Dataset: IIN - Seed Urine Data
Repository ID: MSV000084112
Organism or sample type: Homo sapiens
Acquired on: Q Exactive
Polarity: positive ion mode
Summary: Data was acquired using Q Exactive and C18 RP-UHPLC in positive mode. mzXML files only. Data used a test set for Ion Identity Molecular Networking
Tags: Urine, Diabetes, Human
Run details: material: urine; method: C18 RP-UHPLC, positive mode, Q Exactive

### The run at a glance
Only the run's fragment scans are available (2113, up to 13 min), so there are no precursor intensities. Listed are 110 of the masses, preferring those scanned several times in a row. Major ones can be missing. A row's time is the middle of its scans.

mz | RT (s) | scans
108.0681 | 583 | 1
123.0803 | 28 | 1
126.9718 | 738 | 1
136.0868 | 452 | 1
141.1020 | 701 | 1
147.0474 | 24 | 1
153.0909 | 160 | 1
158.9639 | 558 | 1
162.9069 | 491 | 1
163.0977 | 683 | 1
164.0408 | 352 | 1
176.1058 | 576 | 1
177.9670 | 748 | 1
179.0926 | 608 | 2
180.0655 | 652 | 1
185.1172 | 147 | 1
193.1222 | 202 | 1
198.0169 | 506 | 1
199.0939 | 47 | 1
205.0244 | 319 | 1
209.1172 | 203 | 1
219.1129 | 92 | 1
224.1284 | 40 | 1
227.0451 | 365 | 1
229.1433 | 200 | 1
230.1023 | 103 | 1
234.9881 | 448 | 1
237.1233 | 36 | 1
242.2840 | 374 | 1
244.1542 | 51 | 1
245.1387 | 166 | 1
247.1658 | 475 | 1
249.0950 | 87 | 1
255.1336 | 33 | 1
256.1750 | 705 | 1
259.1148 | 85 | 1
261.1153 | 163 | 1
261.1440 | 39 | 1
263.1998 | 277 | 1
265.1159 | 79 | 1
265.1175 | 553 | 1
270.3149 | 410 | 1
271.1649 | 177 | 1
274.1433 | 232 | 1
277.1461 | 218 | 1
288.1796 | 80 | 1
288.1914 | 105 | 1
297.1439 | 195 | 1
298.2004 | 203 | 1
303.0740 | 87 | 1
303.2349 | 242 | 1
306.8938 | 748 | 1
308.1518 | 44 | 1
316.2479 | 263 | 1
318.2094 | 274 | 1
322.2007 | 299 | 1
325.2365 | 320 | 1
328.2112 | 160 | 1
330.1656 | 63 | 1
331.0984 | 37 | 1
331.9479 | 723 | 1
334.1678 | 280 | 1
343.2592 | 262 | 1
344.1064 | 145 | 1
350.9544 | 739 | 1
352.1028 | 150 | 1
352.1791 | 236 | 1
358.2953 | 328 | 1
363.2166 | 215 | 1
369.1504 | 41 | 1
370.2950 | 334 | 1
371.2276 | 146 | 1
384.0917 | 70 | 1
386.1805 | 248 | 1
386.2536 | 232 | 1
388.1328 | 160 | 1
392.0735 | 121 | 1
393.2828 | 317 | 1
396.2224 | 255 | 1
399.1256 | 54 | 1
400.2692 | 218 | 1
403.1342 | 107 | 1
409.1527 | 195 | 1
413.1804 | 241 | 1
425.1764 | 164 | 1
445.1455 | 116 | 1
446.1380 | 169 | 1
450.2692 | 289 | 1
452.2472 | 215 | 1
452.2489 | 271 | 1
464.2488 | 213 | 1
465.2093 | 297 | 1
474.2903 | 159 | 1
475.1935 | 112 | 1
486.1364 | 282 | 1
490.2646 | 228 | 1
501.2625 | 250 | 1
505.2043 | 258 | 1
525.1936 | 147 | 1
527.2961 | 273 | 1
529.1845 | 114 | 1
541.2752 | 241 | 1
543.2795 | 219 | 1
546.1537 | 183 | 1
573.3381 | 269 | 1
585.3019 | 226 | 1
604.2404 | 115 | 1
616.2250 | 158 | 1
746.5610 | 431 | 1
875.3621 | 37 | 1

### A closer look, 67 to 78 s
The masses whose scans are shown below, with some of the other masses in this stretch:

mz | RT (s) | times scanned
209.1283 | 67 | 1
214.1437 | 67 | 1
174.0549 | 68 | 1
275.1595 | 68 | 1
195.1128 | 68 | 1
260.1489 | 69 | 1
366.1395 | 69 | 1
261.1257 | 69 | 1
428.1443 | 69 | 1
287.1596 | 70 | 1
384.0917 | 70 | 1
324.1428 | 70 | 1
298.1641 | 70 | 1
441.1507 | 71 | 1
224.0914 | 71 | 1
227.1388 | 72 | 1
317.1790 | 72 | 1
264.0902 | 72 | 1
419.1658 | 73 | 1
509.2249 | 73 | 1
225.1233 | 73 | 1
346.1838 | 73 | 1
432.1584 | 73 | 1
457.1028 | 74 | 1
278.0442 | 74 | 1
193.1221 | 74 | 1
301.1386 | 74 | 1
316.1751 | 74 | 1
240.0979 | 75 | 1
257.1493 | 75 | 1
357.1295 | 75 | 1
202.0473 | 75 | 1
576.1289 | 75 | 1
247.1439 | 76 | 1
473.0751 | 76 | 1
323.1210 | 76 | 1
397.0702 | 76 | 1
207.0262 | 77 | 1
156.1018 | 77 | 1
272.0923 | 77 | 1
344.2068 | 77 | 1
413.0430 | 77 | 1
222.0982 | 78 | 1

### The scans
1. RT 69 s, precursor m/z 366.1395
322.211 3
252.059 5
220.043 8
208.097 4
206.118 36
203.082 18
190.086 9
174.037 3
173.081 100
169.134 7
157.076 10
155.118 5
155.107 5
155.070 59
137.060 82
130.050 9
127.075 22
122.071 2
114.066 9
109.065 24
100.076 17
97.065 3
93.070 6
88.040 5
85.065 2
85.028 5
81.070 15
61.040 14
Ion formula probably C14H24NO10+. Confidence 0.77.
Annotated peaks:
  81.070 C6H9+
  85.028 C4H5O2+
  93.070 C7H9+
  109.065 C7H9O+
  127.075 C7H11O2+
  137.060 C8H9O2+
  155.070 C8H11O3+
  155.107 C9H15O2+
  173.081 C8H13O4+
  190.086 C11H12NO2+
  206.118 C12H16NO2+
  208.097 C11H14NO3+

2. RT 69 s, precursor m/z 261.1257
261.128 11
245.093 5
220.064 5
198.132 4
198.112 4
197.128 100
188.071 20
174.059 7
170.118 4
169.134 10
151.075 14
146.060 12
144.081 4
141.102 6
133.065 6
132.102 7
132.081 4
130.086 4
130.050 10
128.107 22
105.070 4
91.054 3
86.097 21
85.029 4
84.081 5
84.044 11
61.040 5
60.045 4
C11H21N2O3S+; most likely C11H20N2O3S as [M+H]+. No structure assigned. Confidence 0.71.
Annotated peaks:
  84.044 C4H6NO+
  84.081 C5H10N+
  86.097 C5H12N+
  128.107 C7H14NO+
  130.050 C5H8NO3+
  130.086 C6H12NO2+
  132.081 C9H10N+
  132.102 C6H14NO2+
  133.065 C9H9O+
  141.102 C7H13N2O+
  144.081 C10H10N+
  146.060 C9H8NO+
  151.075 C9H11O2+
  169.134 C9H17N2O+ loss of C2H4O2S
  170.118 C9H16NO2+ loss of C2H5NOS
  174.059 C7H12NO2S+ loss of C4H9NO
  197.128 C10H17N2O2+ loss of CH4OS
  198.112 C10H16NO3+ loss of CH5NS
  261.128 C11H21N2O3S+ precursor

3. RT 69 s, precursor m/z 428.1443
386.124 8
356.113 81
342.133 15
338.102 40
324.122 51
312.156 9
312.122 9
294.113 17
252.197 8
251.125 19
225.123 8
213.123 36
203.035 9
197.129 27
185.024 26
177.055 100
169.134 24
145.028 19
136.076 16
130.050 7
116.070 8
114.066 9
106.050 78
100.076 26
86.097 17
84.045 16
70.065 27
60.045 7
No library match. Ranked ion formulas (unconfirmed): C21H22N3O7+, score 0.59. The first would be C21H21N3O7 as [M+H]+. Under C21H22N3O7+: peaks explained: 386.124 C20H20NO7+, 356.113 C19H18NO6+, 342.133 C19H20NO5+, 338.102 C19H16NO5+, 324.122 C19H18NO4+, 312.122 C18H18NO4+, 294.113 C18H16NO3+, 225.123 C11H17N2O3+, 203.035 C11H7O4+, 177.055 C10H9O3+, 145.028 C9H5O2+, 136.076 C8H10NO+, 130.050 C5H8NO3+, 116.070 C5H10NO2+, 114.066 C4H8N3O+, 106.050 C3H8NO3+, 100.076 C5H10NO+, 86.097 C5H12N+, 84.045 C4H6NO+, 70.065 C4H8N+, 60.045 C2H6NO+.

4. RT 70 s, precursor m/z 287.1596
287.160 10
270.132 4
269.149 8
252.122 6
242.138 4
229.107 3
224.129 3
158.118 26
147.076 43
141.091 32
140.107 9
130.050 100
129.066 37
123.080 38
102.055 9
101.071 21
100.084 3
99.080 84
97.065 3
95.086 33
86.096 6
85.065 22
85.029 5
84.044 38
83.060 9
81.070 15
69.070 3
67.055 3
Ion formula C13H23N2O5+; adduct and structure open. Confidence 0.99. Class: Carboxylic acids and derivatives.
Annotated peaks:
  81.070 C6H9+
  83.060 C4H7N2+
  84.044 C4H6NO+
  85.029 C4H5O2+
  85.065 C5H9O+
  86.096 C5H12N+
  95.086 C7H11+
  99.080 C6H11O+
  101.071 C4H9N2O+
  102.055 C4H8NO2+
  123.080 C8H11O+
  129.066 C5H9N2O2+
  130.050 C5H8NO3+
  140.107 C8H14NO+
  141.091 C8H13O2+
  147.076 C5H11N2O3+
  158.118 C8H16NO2+
  242.138 C12H20NO4+ loss of CH3NO
  252.122 C13H18NO4+ loss of H2O + NH3
  269.149 C13H21N2O4+ loss of H2O
  287.160 C13H23N2O5+ precursor

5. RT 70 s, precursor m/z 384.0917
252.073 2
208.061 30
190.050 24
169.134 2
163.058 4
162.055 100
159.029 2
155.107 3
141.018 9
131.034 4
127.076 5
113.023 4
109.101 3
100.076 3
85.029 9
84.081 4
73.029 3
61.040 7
Ion formula C16H18NO10+; adduct and structure open. Confidence 0.99. Class: Organooxygen compounds.
Annotated peaks:
  84.081 C5H10N+
  85.029 C4H5O2+
  113.023 C5H5O3+
  127.076 C7H11O2+
  141.018 C6H5O4+
  162.055 C9H8NO2+
  190.050 C10H8NO3+
  208.061 C10H10NO4+

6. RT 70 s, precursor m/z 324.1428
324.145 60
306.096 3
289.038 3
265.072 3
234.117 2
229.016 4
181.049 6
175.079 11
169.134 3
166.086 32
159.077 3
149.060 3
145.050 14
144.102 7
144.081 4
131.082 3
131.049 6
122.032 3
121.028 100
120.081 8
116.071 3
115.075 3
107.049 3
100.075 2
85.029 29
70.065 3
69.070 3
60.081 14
Ion formula C16H22NO6+; adduct and structure open. Confidence 0.99.
Annotated peaks:
  60.081 C3H10N+
  85.029 C4H5O2+
  120.081 C8H10N+
  121.028 C7H5O2+
  131.049 C9H7O+
  144.102 C7H14NO2+
  145.050 C6H9O4+
  166.086 C9H12NO2+
  181.049 C9H9O4+
  324.145 C16H22NO6+ precursor

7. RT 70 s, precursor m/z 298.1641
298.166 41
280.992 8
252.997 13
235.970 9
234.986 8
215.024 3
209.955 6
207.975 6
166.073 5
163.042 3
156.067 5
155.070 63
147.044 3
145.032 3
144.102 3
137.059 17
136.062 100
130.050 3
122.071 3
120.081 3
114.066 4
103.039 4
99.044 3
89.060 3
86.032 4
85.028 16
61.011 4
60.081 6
Ion formula probably C15H24NO5+. This scan alone may not settle the call.

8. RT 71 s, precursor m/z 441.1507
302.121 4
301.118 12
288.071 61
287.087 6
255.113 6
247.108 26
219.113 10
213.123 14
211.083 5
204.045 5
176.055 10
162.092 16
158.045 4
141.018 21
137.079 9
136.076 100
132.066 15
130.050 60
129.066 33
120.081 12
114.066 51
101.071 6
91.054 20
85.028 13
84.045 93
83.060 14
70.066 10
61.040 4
C19H25N2O10+; most likely C19H24N2O10 as [M+H]+. No structure assigned. Confidence 0.95. Class: Carboxylic acids and derivatives.
Possible structures for C19H24N2O10 [M+H]+ (probability):
  0.10 NC(=O)CCC(NC(=O)Cc1ccccc1)C(=O)OC1OC(C(=O)O)C(O)C(O)C1O (in silico)
  0.90 not listed
Annotated peaks:
  70.066 C4H8N+
  83.060 C4H7N2+
  84.045 C4H6NO+
  85.028 C4H5O2+
  91.054 C7H7+
  101.071 C4H9N2O+
  120.081 C8H10N+
  129.066 C5H9N2O2+
  130.050 C5H8NO3+
  132.066 C5H10NO3+
  136.076 C8H10NO+
  141.018 C6H5O4+
  158.045 C6H8NO4+
  162.092 C10H12NO+
  176.055 C6H10NO5+
  213.123 C10H17N2O3+
  219.113 C12H15N2O2+
  247.108 C13H15N2O3+
  255.113 C15H15N2O2+
  287.087 C11H15N2O7+
  288.071 C11H14NO8+
  301.118 C16H17N2O4+

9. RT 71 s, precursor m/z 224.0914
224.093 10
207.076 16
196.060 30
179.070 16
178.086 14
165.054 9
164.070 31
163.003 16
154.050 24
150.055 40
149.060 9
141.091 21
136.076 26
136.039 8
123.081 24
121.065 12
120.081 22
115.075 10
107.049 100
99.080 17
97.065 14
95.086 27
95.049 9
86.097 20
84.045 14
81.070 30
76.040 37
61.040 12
C11H14NO4+; most likely C11H13NO4 as [M+H]+. No structure assigned. Confidence 0.96. Class: Carboxylic acids and derivatives.
Possible structures for C11H13NO4 [M+H]+ (probability):
  0.44 2-[3-(4-hydroxyphenyl)propanoylamino]acetic acid, O=C(O)CNC(=O)CCc1ccc(O)cc1
  0.56 not listed
Annotated peaks:
  76.040 C2H6NO2+
  81.070 C6H9+
  84.045 C4H6NO+
  95.049 C6H7O+
  95.086 C7H11+
  97.065 C6H9O+
  99.080 C6H11O+
  107.049 C7H7O+
  115.075 C6H11O2+
  120.081 C8H10N+
  121.065 C8H9O+
  123.081 C8H11O+
  136.039 C7H6NO2+ loss of C4H8O2
  136.076 C8H10NO+ loss of C3H4O3
  141.091 C8H13O2+ loss of C3HNO2
  149.060 C9H9O2+ loss of C2H5NO2
  150.055 C8H8NO2+ loss of C3H6O2
  154.050 C7H8NO3+ loss of C4H6O
  164.070 C9H10NO2+ loss of C2H4O2
  165.054 C9H9O3+ loss of C2H5NO
  178.086 C10H12NO2+ loss of CH2O2
  179.070 C10H11O3+ loss of CH3NO
  196.060 C9H10NO4+ loss of C2H4
  224.093 C11H14NO4+ precursor

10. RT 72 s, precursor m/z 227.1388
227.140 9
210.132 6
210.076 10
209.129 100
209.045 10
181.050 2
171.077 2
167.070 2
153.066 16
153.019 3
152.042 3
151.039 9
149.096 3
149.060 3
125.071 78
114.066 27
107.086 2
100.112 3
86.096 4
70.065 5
C11H19N2O3+; most likely C11H18N2O3 as [M+H]+. No structure assigned. Confidence 0.92.
Possible structures for C11H18N2O3 [M+H]+ (probability):
  0.07 cyclo(2-Hydroxy-Pro-Leu), CC(C)CC1NC(=O)C2(O)CCCN2C1=O
  0.06 Cyclo-(L-Pro-4-OH-Leu), CC(C)(O)CC1NC(=O)C2CCCN2C1=O
  0.87 not listed
Annotated peaks:
  70.065 C4H8N+
  125.071 C6H9N2O+
  153.066 C7H9N2O2+ loss of C4H10O
  209.129 C11H17N2O2+ loss of H2O
  227.140 C11H19N2O3+ precursor

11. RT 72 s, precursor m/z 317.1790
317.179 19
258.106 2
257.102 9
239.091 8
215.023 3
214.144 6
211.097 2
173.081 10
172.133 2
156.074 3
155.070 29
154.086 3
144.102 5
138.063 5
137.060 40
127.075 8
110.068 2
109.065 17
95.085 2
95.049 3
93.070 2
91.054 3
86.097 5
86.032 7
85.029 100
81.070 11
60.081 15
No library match. No confident formula. By mass alone: 155.070 C8H11O3+, 144.102 C7H14NO2+, 127.075 C7H11O2+, 109.065 C7H9O+, 85.029 C4H5O2+, 81.070 C6H9+, 60.081 C3H10N+.

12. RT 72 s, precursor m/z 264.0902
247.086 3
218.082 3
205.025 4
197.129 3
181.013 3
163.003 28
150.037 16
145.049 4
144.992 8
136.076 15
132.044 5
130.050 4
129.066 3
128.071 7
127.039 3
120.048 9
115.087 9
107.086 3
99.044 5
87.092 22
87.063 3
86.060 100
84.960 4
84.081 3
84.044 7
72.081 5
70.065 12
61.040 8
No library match. Ranked ion formulas (unconfirmed): C10H18NO5S+, score 0.37. By mass alone: 136.076 C8H10NO+, 128.071 C6H10NO2+, 86.060 C4H8NO+, 84.044 C4H6NO+, 70.065 C4H8N+.

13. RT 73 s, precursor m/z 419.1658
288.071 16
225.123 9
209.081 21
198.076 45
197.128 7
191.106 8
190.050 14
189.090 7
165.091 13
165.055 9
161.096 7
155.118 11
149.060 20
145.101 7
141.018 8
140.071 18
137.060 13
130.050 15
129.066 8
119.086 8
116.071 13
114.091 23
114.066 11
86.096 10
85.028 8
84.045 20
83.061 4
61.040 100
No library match. Ranked ion formulas (unconfirmed): C17H27N2O10+, score 0.84. The first would be C17H26N2O10 as [M+H]+. Under C17H27N2O10+: fragments: 288.071 C11H14NO8+, 225.123 C11H17N2O3+, 209.081 C11H13O4+, 198.076 C9H12NO4+, 197.128 C10H17N2O2+, 191.106 C12H15O2+, 190.050 C10H8NO3+, 189.090 C12H13O2+, 165.091 C10H13O2+, 165.055 C9H9O3+, 161.096 C11H13O+, 155.118 C8H15N2O+, 149.060 C9H9O2+, 145.101 C11H13+, 141.018 C6H5O4+, 140.071 C7H10NO2+, 137.060 C8H9O2+, 130.050 C5H8NO3+, 129.066 C5H9N2O2+, 119.086 C9H11+, 116.071 C5H10NO2+, 114.091 C6H12NO+, 86.096 C5H12N+, 85.028 C4H5O2+, 84.045 C4H6NO+, 83.061 C4H7N2+.

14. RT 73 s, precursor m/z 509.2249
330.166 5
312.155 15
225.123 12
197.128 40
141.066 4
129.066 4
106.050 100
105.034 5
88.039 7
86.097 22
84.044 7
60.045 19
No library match. No confident formula. By mass alone: 106.050 C3H8NO3+, 88.039 C3H6NO2+, 86.097 C5H12N+, 84.044 C4H6NO+, 60.045 C2H6NO+.

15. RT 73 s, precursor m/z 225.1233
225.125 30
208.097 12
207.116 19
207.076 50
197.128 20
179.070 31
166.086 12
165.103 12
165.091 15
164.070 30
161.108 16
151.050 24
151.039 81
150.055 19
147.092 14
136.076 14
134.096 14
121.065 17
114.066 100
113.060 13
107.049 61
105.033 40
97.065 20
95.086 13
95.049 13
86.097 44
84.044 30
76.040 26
C11H17N2O3+; most likely C11H16N2O3 as [M+H]+. No structure assigned. Confidence 0.72.
Possible structures for C11H16N2O3 [M+H]+ (probability):
  0.12 Butalbital, C=CCC1(CC(C)C)C(=O)NC(=O)NC1=O
  0.09 Vinbarbital, CCC=C(C)C1(CC)C(=O)NC(=O)NC1=O
  0.03 Talbutal, C=CCC1(C(C)CC)C(=O)NC(=O)NC1=O
  0.76 not listed
Annotated peaks:
  76.040 C2H6NO2+
  84.044 C4H6NO+
  86.097 C5H12N+
  95.049 C6H7O+
  95.086 C7H11+
  97.065 C6H9O+
  105.033 C7H5O+
  107.049 C7H7O+
  113.060 C6H9O2+
  121.065 C8H9O+
  134.096 C9H12N+ loss of C2H5NO3
  136.076 C8H10NO+ loss of C3H7NO2
  147.092 C9H11N2+ loss of C2H6O3
  150.055 C8H8NO2+ loss of C3H9NO
  151.039 C8H7O3+ loss of C3H10N2
  151.050 C7H7N2O2+ loss of C4H10O
  161.108 C10H13N2+ loss of CH2O2 + H2O
  164.070 C9H10NO2+ loss of C2H7NO
  165.091 C10H13O2+ loss of CH4N2O
  165.103 C9H13N2O+ loss of C2H4O2
  166.086 C9H12NO2+ loss of C2H5NO
  179.070 C10H11O3+ loss of CH6N2
  197.128 C10H17N2O2+ loss of CO
  208.097 C11H14NO3+ loss of NH3
  225.125 C11H17N2O3+ precursor

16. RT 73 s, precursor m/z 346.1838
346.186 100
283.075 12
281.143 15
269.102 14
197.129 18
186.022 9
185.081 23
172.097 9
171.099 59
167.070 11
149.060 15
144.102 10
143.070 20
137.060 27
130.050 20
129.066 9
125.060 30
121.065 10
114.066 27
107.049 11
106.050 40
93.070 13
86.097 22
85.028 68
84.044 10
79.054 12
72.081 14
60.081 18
Ion formula probably C16H28NO7+. Confidence 0.58.
Annotated peaks:
  60.081 C3H10N+
  72.081 C4H10N+
  79.054 C6H7+
  84.044 C4H6NO+
  85.028 C4H5O2+
  86.097 C5H12N+
  93.070 C7H9+
  106.050 C3H8NO3+
  107.049 C7H7O+
  121.065 C8H9O+
  125.060 C7H9O2+
  130.050 C5H8NO3+
  137.060 C8H9O2+
  143.070 C7H11O3+
  144.102 C7H14NO2+
  149.060 C9H9O2+
  167.070 C9H11O3+
  172.097 C8H14NO3+
  185.081 C9H13O4+
  269.102 C13H17O6+
  346.186 C16H28NO7+ precursor

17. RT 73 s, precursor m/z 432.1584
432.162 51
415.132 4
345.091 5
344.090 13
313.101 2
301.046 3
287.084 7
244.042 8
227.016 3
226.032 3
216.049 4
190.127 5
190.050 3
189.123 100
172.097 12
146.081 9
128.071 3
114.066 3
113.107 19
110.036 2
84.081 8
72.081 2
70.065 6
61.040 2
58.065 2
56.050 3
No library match. Ranked ion formulas (unconfirmed): C21H26N3O5S+, score 0.87. The first would be C21H25N3O5S as [M+H]+. Under C21H26N3O5S+: assigned ions: 287.084 C15H15N2O2S+, 244.042 C13H10NO2S+, 189.123 C8H17N2O3+, 172.097 C8H14NO3+, 146.081 C6H12NO3+, 113.107 C6H13N2+, 84.081 C5H10N+, 70.065 C4H8N+.

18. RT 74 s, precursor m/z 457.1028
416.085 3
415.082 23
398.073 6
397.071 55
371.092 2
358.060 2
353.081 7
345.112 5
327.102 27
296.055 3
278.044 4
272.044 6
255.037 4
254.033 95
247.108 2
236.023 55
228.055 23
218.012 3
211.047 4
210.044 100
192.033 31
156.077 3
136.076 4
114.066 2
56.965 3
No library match. Ranked ion formulas (unconfirmed): C17H21N4O9S+, score 0.09.

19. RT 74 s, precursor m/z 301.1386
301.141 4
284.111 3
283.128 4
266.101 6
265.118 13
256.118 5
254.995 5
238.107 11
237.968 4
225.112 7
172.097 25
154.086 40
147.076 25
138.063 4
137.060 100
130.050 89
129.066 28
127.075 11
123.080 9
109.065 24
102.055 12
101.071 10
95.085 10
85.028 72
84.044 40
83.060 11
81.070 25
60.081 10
C13H21N2O6+; most likely C13H20N2O6 as [M+H]+. No structure assigned. Confidence 0.93. Class: Carboxylic acids and derivatives.
Annotated peaks:
  60.081 C3H10N+
  81.070 C6H9+
  83.060 C4H7N2+
  84.044 C4H6NO+
  85.028 C4H5O2+
  95.085 C7H11+
  101.071 C4H9N2O+
  102.055 C4H8NO2+
  109.065 C7H9O+
  123.080 C8H11O+
  127.075 C7H11O2+
  129.066 C5H9N2O2+
  130.050 C5H8NO3+
  137.060 C8H9O2+
  147.076 C5H11N2O3+
  154.086 C8H12NO2+
  172.097 C8H14NO3+
  225.112 C12H17O4+ loss of CH4N2O2
  238.107 C12H16NO4+ loss of CH5NO2
  256.118 C12H18NO5+ loss of CH3NO
  265.118 C13H17N2O4+ loss of 2 H2O
  283.128 C13H19N2O5+ loss of H2O
  301.141 C13H21N2O6+ precursor

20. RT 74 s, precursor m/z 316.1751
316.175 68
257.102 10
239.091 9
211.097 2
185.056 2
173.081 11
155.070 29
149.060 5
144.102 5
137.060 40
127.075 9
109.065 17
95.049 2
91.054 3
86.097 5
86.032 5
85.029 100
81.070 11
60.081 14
acylcarnitine; CAR 8:2;O2; C15H25NO6; [M+H]+.
Annotated peaks:
  60.081 C3H10N+
  81.070 C6H9+
  85.029 C4H5O2+
  86.097 C5H12N+
  109.065 C7H9O+
  127.075 C7H11O2+
  137.060 C8H9O2+
  144.102 C7H14NO2+
  149.060 C9H9O2+
  155.070 C8H11O3+
  173.081 C8H13O4+
  239.091 C12H15O5+
  257.102 C12H17O6+ loss of C3H9N
  316.175 C15H26NO6+ precursor

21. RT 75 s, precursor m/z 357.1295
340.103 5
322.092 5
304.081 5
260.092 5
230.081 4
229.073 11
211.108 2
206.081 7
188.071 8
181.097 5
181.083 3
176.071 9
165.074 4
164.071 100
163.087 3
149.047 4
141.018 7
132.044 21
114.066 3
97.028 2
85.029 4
C15H21N2O8+; most likely C15H17NO8 as [M+NH4]+. No structure assigned. Confidence 0.99.
Possible structures for C15H17NO8 [M+NH4]+ (probability):
  0.11 6-Hydroxy-5-methoxyindole glucuronide, COc1cc2cc[nH]c2cc1OC1OC(C(=O)O)C(O)C(O)C1O
  0.04 5-Hydroxy-6-methoxyindole glucuronide, COc1cc2[nH]ccc2cc1OC1OC(C(=O)O)C(O)C(O)C1O
  0.85 not listed
Annotated peaks:
  132.044 C8H6NO+
  141.018 C6H5O4+
  164.071 C9H10NO2+
  176.071 C10H10NO2+
  181.097 C9H13N2O2+
  188.071 C11H10NO2+
  206.081 C11H12NO3+
  229.073 C13H11NO3+•
  260.092 C14H14NO4+
  304.081 C15H14NO6+ loss of 2 H2O + NH3
  322.092 C15H16NO7+ loss of H2O + NH3
  340.103 C15H18NO8+ loss of NH3

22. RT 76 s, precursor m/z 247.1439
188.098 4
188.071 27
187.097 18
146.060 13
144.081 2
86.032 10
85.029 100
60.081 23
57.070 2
Ion formula C14H19N2O2+; adduct and structure open. Confidence 1.00.
Annotated peaks:
  60.081 C3H10N+
  85.029 C4H5O2+
  146.060 C9H8NO+
  188.071 C11H10NO2+ loss of C3H9N

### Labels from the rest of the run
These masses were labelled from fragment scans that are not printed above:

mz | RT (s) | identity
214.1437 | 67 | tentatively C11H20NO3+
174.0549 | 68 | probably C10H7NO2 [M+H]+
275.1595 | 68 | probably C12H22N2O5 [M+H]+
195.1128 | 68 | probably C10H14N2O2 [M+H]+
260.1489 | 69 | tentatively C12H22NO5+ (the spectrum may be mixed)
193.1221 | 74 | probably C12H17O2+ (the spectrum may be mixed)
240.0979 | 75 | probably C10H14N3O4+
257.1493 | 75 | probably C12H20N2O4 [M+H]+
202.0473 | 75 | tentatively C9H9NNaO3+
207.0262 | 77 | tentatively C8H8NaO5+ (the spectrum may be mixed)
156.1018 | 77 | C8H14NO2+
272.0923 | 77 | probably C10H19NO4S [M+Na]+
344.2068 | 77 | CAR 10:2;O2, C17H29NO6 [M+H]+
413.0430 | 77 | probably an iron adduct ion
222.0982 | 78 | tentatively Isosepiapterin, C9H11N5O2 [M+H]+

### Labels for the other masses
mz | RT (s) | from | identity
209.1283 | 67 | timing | probably [M+H-H2O]+ of the molecule that gives 227.1388 (C11H18N2O3)
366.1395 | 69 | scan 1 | tentatively C14H24NO10+
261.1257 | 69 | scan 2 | probably C11H20N2O3S [M+H]+
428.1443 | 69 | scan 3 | no label
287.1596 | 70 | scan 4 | C13H23N2O5+
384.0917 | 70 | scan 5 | C16H18NO10+
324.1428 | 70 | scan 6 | C16H22NO6+
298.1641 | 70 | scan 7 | tentatively C15H24NO5+
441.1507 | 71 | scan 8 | probably C19H24N2O10 [M+H]+
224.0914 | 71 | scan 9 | probably C11H13NO4 [M+H]+
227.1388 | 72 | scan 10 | probably C11H18N2O3 [M+H]+
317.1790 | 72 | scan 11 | no label
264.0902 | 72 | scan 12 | no label
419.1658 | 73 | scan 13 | no label
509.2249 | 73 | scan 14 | no label
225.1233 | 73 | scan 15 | probably C11H16N2O3 [M+H]+
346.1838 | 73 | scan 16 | tentatively C16H28NO7+
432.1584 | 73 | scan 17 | no label
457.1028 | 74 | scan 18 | no label
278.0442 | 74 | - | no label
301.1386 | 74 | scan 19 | probably C13H20N2O6 [M+H]+
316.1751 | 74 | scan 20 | CAR 8:2;O2, C15H25NO6 [M+H]+
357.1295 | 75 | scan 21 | probably C15H17NO8 [M+NH4]+
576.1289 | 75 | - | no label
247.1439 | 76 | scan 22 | C14H19N2O2+
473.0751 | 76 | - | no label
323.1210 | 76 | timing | probably [M+Na]+ of the molecule that gives 301.1386 (C13H20N2O6)
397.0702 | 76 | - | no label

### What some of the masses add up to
- At 72 s, 2 masses probably come from one molecule, C11H18N2O3: 227.1388 [M+H]+ and 209.1283 [M+H-H2O]+.
- At 74 s, 2 masses probably come from one molecule, C13H20N2O6: 301.1386 [M+H]+ and 323.1210 [M+Na]+.